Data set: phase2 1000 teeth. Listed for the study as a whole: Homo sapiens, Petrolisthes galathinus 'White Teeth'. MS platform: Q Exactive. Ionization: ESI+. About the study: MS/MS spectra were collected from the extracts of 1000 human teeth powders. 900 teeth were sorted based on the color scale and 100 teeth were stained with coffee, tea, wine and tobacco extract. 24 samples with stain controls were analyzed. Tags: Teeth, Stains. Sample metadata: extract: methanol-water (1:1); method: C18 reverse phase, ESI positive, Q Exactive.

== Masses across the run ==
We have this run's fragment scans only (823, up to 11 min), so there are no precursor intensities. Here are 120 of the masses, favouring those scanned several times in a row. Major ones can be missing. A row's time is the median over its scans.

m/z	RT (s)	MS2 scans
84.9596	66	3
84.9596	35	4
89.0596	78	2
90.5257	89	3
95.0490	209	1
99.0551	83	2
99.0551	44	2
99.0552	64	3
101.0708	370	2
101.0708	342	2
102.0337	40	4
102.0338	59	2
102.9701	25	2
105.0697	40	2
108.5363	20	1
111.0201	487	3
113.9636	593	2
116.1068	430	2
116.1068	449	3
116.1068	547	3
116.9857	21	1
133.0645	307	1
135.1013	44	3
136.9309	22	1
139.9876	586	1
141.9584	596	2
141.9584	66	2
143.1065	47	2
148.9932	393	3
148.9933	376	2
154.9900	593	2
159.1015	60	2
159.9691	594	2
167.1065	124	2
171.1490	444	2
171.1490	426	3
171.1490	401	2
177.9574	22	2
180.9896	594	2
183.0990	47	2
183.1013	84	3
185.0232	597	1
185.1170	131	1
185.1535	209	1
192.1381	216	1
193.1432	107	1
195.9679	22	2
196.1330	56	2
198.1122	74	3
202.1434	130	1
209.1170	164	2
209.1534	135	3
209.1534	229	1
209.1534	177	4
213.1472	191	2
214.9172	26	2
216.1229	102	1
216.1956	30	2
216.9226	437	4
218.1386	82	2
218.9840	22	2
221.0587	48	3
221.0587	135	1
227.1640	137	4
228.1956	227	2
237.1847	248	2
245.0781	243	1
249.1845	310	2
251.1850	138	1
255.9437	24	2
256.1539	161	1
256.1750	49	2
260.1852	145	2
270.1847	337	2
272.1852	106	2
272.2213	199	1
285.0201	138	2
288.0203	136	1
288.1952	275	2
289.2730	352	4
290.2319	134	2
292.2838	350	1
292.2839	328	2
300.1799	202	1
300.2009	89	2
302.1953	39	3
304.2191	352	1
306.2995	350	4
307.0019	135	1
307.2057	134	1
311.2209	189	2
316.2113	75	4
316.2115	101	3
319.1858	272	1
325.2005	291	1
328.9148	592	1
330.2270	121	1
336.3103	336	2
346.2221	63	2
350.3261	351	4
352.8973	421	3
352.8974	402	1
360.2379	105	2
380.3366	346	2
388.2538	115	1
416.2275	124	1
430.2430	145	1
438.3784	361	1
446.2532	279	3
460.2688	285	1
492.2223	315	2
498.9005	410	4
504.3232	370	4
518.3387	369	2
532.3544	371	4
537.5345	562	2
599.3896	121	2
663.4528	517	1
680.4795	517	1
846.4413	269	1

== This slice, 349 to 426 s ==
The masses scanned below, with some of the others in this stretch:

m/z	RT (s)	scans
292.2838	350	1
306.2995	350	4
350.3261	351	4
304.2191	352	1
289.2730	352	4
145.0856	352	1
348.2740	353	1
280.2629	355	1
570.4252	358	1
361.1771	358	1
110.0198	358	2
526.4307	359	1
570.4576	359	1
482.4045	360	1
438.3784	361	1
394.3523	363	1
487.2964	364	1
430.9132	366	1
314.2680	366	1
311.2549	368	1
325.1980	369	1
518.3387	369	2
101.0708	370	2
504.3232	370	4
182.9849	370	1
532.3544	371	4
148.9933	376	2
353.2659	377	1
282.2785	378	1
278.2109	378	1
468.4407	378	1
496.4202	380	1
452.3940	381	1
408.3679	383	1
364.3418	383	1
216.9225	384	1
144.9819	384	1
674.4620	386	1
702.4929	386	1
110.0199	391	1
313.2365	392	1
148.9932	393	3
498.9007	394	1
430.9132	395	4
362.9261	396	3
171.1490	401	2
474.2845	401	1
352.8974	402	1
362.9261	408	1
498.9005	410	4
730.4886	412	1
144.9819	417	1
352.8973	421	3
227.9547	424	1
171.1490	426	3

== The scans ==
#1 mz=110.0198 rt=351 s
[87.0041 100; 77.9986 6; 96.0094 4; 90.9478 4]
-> Likely inorganic or metal-containing ion. This scan alone may not settle the call.

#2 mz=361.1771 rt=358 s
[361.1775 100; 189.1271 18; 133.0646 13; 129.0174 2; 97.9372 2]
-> Tentative composition C22H26NaO3+.
Annotated peaks: 361.1775 C22H26NaO3+ (precursor); 189.1271 C13H17O+ (C9H9NaO2 lost); 133.0646 C9H9O+

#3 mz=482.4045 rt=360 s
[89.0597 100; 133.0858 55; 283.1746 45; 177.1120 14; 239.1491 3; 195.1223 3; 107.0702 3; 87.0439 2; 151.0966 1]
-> Likely formula C25H52O7 ([M+NH4]+, ion C25H56NO7+). Likely class: Organooxygen compounds.
Annotated peaks: 283.1746 C12H27O7+ (C13H29N lost)
Ranked candidates for C25H52O7 [M+NH4]+: CCCCCCCCCCCCCOCCOCCOCCOCCOCCOCCO (0.27); CCCCCCCCCCCC(C)OCCOCCOCCOCCOCCOCCO (in silico) (0.08); none of these (0.65)

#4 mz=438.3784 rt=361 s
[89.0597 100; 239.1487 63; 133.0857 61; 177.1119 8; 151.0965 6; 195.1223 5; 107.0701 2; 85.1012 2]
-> Likely formula C23H48O6 ([M+NH4]+, ion C23H52NO6+).
Annotated peaks: 239.1487 C10H23O6+ (C13H29N lost); 195.1223 C8H19O5+; 151.0965 C6H15O4+
Ranked candidates for C23H48O6 [M+NH4]+: 2-[2-[2-[2-(2-tridecoxyethoxy)ethoxy]ethoxy]ethoxy]ethanol, CCCCCCCCCCCCCOCCOCCOCCOCCOCCO (0.20); CCCCCCCCCCCC(C)OCCOCCOCCOCCOCCO (in silico) (0.11); none of these (0.69)

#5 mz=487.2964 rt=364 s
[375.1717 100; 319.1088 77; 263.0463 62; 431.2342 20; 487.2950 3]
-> [M+H]+ of C29H43O4P; best candidate, uncertain: CC(C)(C)c1cc2c(c(C(C)(C)C)c1)OP(=O)(O)Oc1c(cc(C(C)(C)C)cc1C(C)(C)C)C2. Likely class: Organic phosphoric acids and derivatives.
Annotated peaks: 487.2950 C29H44O4P+ (precursor); 431.2342 C25H36O4P+ (C4H8 lost); 375.1717 C21H28O4P+ (C8H16 lost); 319.1088 C17H20O4P+ (C12H24 lost); 263.0463 C13H12O4P+
Ranked candidates for C29H43O4P [M+H]+: CC(C)(C)c1cc2c(c(C(C)(C)C)c1)OP(=O)(O)Oc1c(cc(C(C)(C)C)cc1C(C)(C)C)C2 (0.54); CC(C)(C)c1ccc2c(C(C)(C)C)c1Cc1c(C(C)(C)C)ccc(c1C(C)(C)C)OP(=O)(O)O2 (0.04); COP1(=O)Oc2c(cc(C(C)(C)C)cc2C(C)(C)C)-c2cc(C(C)(C)C)cc(C(C)(C)C)c2O1 (0.04); CC(C)(C)c1cc2c(c(C(C)(C)C)c1)Cc1c(cc(C(C)(C)C)cc1C(C)(C)C)OP(=O)(O)O2 (0.04); none of these (0.34)

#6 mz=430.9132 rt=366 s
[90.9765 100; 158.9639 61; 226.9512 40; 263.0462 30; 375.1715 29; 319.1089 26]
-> Likely salt cluster ion.

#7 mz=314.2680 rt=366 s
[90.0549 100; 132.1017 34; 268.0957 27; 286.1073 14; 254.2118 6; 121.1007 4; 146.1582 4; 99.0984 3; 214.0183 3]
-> Likely formula C18H35NO3 ([M+H]+, ion C18H36NO3+). Likely class: Carboxylic acids and derivatives.
Annotated peaks: 254.2118 C15H28NO2+ (C3H8O lost); 132.1017 C6H14NO2+ (C12H22O lost); 90.0549 C3H8NO2+
Ranked candidates for C18H35NO3 [M+H]+: 2-(pentadecanoylamino)propanoic acid, CCCCCCCCCCCCCCC(=O)NC(C)C(=O)O (0.13); none of these (0.87)

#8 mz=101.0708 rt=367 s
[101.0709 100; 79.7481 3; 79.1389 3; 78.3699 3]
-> The ion is C4H9N2O+. This scan alone may not settle the call.

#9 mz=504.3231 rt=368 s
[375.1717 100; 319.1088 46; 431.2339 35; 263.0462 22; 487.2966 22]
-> [M+NH4]+ of C29H43O4P; best candidate, uncertain: CC(C)(C)c1cc2c(c(C(C)(C)C)c1)OP(=O)(O)Oc1c(cc(C(C)(C)C)cc1C(C)(C)C)C2.
Annotated peaks: 487.2966 C29H44O4P+ (NH3 lost); 431.2339 C25H36O4P+ (C4H11N lost); 375.1717 C21H28O4P+ (C8H19N lost); 319.1088 C17H20O4P+ (C12H27N lost); 263.0462 C13H12O4P+
Ranked candidates for C29H43O4P [M+NH4]+: CC(C)(C)c1cc2c(c(C(C)(C)C)c1)OP(=O)(O)Oc1c(cc(C(C)(C)C)cc1C(C)(C)C)C2 (0.63); none of these (0.37)

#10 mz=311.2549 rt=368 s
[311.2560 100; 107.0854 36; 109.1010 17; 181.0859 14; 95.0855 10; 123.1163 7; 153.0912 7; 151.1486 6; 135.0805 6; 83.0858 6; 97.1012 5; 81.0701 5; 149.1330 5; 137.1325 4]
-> Likely formula C17H36O3 ([M+Na]+, ion C17H36NaO3+). Another ion of the same compound would help confirm this.
Annotated peaks: 311.2560 C17H36NaO3+ (precursor); 151.1486 C11H19+; 149.1330 C11H17+; 137.1325 C10H17+; 123.1163 C9H15+; 109.1010 C8H13+; 107.0854 C8H11+; 97.1012 C7H13+; 95.0855 C7H11+; 83.0858 C6H11+; 81.0701 C6H9+

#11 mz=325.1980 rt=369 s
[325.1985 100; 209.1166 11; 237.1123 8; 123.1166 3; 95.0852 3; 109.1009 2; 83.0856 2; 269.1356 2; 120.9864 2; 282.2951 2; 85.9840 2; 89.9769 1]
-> Mass differences fit C4H8 to 269.1356. Small ions: 123.1166 C9H15+, 109.1009 C8H13+, 95.0852 C7H11+, 83.0856 C6H11+.

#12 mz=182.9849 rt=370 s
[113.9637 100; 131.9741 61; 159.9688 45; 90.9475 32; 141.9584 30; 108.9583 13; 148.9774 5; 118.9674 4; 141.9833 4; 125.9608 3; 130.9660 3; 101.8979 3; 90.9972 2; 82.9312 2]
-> Likely inorganic or metal-containing ion.

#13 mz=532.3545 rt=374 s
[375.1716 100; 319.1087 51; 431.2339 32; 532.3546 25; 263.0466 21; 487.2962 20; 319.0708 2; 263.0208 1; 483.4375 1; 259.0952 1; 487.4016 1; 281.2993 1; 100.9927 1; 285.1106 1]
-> Candidate ion formulas, none certain: C31H51NO4P+, score 0.81. If right, neutral C31H50NO4P, [M+H]+. Assuming C31H51NO4P+: assigned ions: 487.2962 C29H44O4P+, 431.2339 C25H36O4P+, 375.1716 C21H28O4P+, 319.1087 C17H20O4P+, 263.0466 C13H12O4P+. Mass differences fit C2H7N to 487.2962.

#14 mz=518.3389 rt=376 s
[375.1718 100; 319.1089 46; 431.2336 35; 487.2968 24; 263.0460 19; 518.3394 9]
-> Candidate ion formulas, none certain: C30H49NO4P+, score 0.37. Mass differences fit CH5N to 487.2968.

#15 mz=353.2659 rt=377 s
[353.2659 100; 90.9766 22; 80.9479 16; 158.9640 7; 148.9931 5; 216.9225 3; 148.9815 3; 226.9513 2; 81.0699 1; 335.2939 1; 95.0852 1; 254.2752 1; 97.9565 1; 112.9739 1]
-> The ion is C19H38NaO4+. This scan alone may not settle the call.

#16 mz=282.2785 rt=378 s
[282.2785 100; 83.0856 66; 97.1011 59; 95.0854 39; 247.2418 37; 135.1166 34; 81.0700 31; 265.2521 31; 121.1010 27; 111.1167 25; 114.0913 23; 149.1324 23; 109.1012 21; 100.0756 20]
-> Tentatively the lipid FA 18:1 amide (C18H35NO, [M+H]+).
Annotated peaks: 282.2785 C18H36NO+ (precursor); 265.2521 C18H33O+ (NH3 lost); 247.2418 C18H31+ (H2O + NH3 lost); 149.1324 C11H17+; 135.1166 C10H15+; 121.1010 C9H13+; 114.0913 C6H12NO+ (C12H24 lost); 111.1167 C8H15+ (C10H21NO lost); 109.1012 C8H13+ (C10H23NO lost); 100.0756 C5H10NO+ (C13H26 lost); 97.1011 C7H13+ (C11H23NO lost); 95.0854 C7H11+ (C11H25NO lost); 83.0856 C6H11+ (C12H25NO lost); 81.0700 C6H9+

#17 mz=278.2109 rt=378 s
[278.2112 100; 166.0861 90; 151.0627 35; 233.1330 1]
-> Likely 2-Ethylhexyl 4-(dimethylamino)benzoate, CCCCC(CC)COC(=O)c1ccc(N(C)C)cc1 (C17H27NO2, [M+H]+). Likely class: Benzene and substituted derivatives.
Annotated peaks: 278.2112 C17H28NO2+ (precursor); 166.0861 C9H12NO2+ (C8H16 lost); 151.0627 C8H9NO2+•
Ranked candidates for C17H27NO2 [M+H]+: 2-Ethylhexyl 4-(dimethylamino)benzoate, CCCCC(CC)COC(=O)c1ccc(N(C)C)cc1 (0.80); octyl 4-(dimethylamino)benzoate, CCCCCCCCOC(=O)c1ccc(N(C)C)cc1 (0.11); none of these (0.09)

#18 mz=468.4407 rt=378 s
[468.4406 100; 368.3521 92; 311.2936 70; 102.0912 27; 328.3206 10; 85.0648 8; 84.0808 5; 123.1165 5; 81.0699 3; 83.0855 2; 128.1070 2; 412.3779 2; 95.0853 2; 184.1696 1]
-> [M+H]+ of C29H57NO3; probably CCCCCCCCCCCCCCCCCC(=O)OCCN1C(C)(C)CC(O)CC1(C)C or a near isomer. Likely class: Fatty Acyls.
Annotated peaks: 468.4406 C29H58NO3+ (precursor); 368.3521 C23H46NO2+ (C6H12O lost); 328.3206 C20H42NO2+ (C9H16O lost); 311.2936 C20H39O2+ (C9H19NO lost); 123.1165 C9H15+; 102.0912 C5H12NO+; 85.0648 C5H9O+; 84.0808 C5H10N+

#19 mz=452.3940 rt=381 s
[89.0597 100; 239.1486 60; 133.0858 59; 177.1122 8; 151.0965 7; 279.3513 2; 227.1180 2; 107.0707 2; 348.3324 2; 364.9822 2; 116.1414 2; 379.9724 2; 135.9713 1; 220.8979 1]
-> [M+NH4]+ of C24H50O6; probably CCCCCCCCCCCCCCOCCOCCOCCOCCOCCO or a near isomer. Likely class: Organooxygen compounds.
Annotated peaks: 239.1486 C10H23O6+; 151.0965 C6H15O4+

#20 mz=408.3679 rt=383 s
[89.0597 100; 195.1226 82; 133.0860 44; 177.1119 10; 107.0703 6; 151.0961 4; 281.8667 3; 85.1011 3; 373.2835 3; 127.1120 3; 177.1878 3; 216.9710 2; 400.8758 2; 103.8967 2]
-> [M+NH4]+ of C22H46O5; a weak lead is 2-[2-[2-(2-tetradecoxyethoxy)ethoxy]ethoxy]ethanol, CCCCCCCCCCCCCCOCCOCCOCCOCCO or something close to it. Likely class: Organooxygen compounds.
Annotated peaks: 195.1226 C8H19O5+; 151.0961 C6H15O4+; 107.0703 C4H11O3+

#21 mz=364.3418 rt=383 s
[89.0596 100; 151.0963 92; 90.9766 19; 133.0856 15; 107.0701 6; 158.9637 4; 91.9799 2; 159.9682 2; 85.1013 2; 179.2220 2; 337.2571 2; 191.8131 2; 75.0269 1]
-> [M+NH4]+ of C20H42O4; a weak lead is 2-[2-(2-tetradecoxyethoxy)ethoxy]ethanol, CCCCCCCCCCCCCCOCCOCCOCCO or something close to it.
Annotated peaks: 151.0963 C6H15O4+; 107.0701 C4H11O3+

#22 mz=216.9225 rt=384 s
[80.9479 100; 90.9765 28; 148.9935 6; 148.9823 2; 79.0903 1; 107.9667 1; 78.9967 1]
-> Probably not a sample metabolite as such: salt cluster ion, C2H2O4ClNa4+.

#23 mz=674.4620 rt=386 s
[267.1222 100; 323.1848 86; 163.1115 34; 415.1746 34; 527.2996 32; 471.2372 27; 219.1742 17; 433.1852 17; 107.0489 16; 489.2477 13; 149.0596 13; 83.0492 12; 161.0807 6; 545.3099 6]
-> Likely CC(C)(C)c1cc(CCC(=O)OCC(CO)(CO)COC(=O)CCc2cc(C(C)(C)C)c(O)c(C(C)(C)C)c2)cc(C(C)(C)C)c1O (C39H60O8, [M+NH4]+). Likely class: Benzene and substituted derivatives.
Annotated peaks: 545.3099 C31H45O8+ (C8H19N lost); 489.2477 C27H37O8+ (C12H27N lost); 433.1852 C23H29O8+; 323.1848 C18H27O5+; 267.1222 C14H19O5+; 219.1742 C15H23O+; 163.1115 C11H15O+; 161.0807 C7H13O4+; 149.0596 C9H9O2+; 107.0489 C7H7O+ hydroxybenzyl; 83.0492 C5H7O+
Ranked candidates for C39H60O8 [M+NH4]+: CC(C)(C)c1cc(CCC(=O)OCC(CO)(CO)COC(=O)CCc2cc(C(C)(C)C)c(O)c(C(C)(C)C)c2)cc(C(C)(C)C)c1O (0.77); none of these (0.23)

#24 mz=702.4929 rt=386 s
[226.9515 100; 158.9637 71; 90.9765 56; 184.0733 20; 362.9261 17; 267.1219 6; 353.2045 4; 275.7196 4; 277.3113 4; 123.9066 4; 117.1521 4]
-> Tentative composition C41H68NO8+. This scan alone may not settle the call. Much of the strong signal is not assigned to this ion.

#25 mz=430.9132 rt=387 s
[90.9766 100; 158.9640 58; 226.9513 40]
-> Likely salt cluster ion.

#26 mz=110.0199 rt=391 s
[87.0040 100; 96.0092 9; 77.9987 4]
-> Likely inorganic or metal-containing ion.

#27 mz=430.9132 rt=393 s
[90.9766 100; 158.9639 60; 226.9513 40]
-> Likely salt cluster ion.

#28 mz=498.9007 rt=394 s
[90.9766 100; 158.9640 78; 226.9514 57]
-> Likely salt cluster ion.

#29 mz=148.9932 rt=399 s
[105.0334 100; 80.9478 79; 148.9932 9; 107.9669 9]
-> Likely inorganic or metal-containing ion. This scan alone may not settle the call.

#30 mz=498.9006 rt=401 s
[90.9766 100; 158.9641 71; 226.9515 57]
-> Likely salt cluster ion.

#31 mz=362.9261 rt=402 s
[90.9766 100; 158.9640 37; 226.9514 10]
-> Likely salt cluster ion.

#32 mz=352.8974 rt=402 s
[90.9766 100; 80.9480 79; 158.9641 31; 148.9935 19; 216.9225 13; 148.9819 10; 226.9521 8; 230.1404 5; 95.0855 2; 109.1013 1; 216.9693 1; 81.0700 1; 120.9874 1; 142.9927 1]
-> Likely inorganic or metal-containing ion.

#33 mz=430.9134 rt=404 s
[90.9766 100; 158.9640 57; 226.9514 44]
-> Likely salt cluster ion.

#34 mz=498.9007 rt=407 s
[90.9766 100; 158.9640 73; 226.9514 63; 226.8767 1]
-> Likely salt cluster ion.

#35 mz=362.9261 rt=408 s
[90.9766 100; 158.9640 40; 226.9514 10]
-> Likely salt cluster ion.

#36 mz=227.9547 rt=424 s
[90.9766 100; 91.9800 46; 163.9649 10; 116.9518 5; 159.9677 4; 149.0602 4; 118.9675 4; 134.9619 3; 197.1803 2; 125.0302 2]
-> Likely inorganic or metal-containing ion.

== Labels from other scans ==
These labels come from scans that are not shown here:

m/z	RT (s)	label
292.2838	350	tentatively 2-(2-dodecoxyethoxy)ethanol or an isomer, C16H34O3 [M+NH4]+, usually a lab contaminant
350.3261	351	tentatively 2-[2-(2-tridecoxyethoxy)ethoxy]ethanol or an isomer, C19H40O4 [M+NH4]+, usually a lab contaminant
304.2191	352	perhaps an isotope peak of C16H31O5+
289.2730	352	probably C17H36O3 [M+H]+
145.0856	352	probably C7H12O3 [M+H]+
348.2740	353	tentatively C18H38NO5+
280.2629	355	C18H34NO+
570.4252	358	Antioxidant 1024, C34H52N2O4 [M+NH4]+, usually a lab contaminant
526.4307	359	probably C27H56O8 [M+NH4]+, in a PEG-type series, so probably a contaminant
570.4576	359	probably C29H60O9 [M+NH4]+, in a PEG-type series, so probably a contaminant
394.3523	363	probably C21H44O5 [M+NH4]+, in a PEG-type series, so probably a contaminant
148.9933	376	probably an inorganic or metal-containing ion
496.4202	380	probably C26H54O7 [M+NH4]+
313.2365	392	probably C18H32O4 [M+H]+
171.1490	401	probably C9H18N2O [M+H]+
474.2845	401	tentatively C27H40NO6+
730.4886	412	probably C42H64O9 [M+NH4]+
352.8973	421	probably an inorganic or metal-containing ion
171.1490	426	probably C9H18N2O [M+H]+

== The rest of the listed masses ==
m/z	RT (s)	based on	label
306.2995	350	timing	probably [M+NH4]+ of the molecule that gives 289.2730 (C17H36O3)
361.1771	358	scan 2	tentatively C22H26NaO3+
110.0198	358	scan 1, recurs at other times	probably an inorganic or metal-containing ion (perhaps background, or a peak's tail)
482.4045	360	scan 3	probably C25H52O7 [M+NH4]+, in a PEG-type series, so probably a contaminant
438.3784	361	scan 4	probably C23H48O6 [M+NH4]+, in a PEG-type series, so probably a contaminant
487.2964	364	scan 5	tentatively CC(C)(C)c1cc2c(c(C(C)(C)C)c1)OP(=O)(O)Oc1c(cc(C(C)(C)C)cc1C(C)(C)C)C2, C29H43O4P [M+H]+, usually a lab contaminant
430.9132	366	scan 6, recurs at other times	probably a salt cluster ion (perhaps background, or a peak's tail)
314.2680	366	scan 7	probably C18H35NO3 [M+H]+
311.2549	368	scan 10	probably C17H36O3 [M+Na]+
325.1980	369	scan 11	no label
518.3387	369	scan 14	no label
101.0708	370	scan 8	probably C4H9N2O+
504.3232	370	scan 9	tentatively CC(C)(C)c1cc2c(c(C(C)(C)C)c1)OP(=O)(O)Oc1c(cc(C(C)(C)C)cc1C(C)(C)C)C2, C29H43O4P [M+NH4]+, usually a lab contaminant
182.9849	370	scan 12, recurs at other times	probably an inorganic or metal-containing ion (perhaps background, or a peak's tail)
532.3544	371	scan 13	no label
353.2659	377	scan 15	probably C19H38NaO4+
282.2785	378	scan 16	tentatively FA 18:1 amide, C18H35NO [M+H]+, usually a lab contaminant
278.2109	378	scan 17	likely 2-Ethylhexyl 4-(dimethylamino)benzoate, C17H27NO2 [M+H]+
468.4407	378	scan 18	likely CCCCCCCCCCCCCCCCCC(=O)OCCN1C(C)(C)CC(O)CC1(C)C or an isomer, C29H57NO3 [M+H]+, usually a lab contaminant
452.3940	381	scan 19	likely CCCCCCCCCCCCCCOCCOCCOCCOCCOCCO or an isomer, C24H50O6 [M+NH4]+, usually a lab contaminant
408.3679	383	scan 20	tentatively 2-[2-[2-(2-tetradecoxyethoxy)ethoxy]ethoxy]ethanol or an isomer, C22H46O5 [M+NH4]+, usually a lab contaminant
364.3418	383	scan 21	tentatively 2-[2-(2-tetradecoxyethoxy)ethoxy]ethanol or an isomer, C20H42O4 [M+NH4]+, usually a lab contaminant
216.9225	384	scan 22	probably a salt cluster ion
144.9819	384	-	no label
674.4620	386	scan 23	likely CC(C)(C)c1cc(CCC(=O)OCC(CO)(CO)COC(=O)CCc2cc(C(C)(C)C)c(O)c(C(C)(C)C)c2)cc(C(C)(C)C)c1O, C39H60O8 [M+NH4]+, usually a lab contaminant
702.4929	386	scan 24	tentatively C41H68NO8+ (the spectrum may be mixed)
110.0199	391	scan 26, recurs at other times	probably an inorganic or metal-containing ion (perhaps background, or a peak's tail)
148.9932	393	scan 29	probably an inorganic or metal-containing ion
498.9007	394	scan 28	probably a salt cluster ion
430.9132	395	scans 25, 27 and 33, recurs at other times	probably a salt cluster ion (perhaps background, or a peak's tail)
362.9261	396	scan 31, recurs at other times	probably a salt cluster ion (perhaps background, or a peak's tail)
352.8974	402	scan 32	probably an inorganic or metal-containing ion
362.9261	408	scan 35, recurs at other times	probably a salt cluster ion (perhaps background, or a peak's tail)
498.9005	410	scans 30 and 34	probably a salt cluster ion
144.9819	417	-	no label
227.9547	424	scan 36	probably an inorganic or metal-containing ion

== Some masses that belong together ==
- At 352 s, 2 masses probably come from one molecule, C17H36O3: 289.2730 [M+H]+ and 306.2995 [M+NH4]+.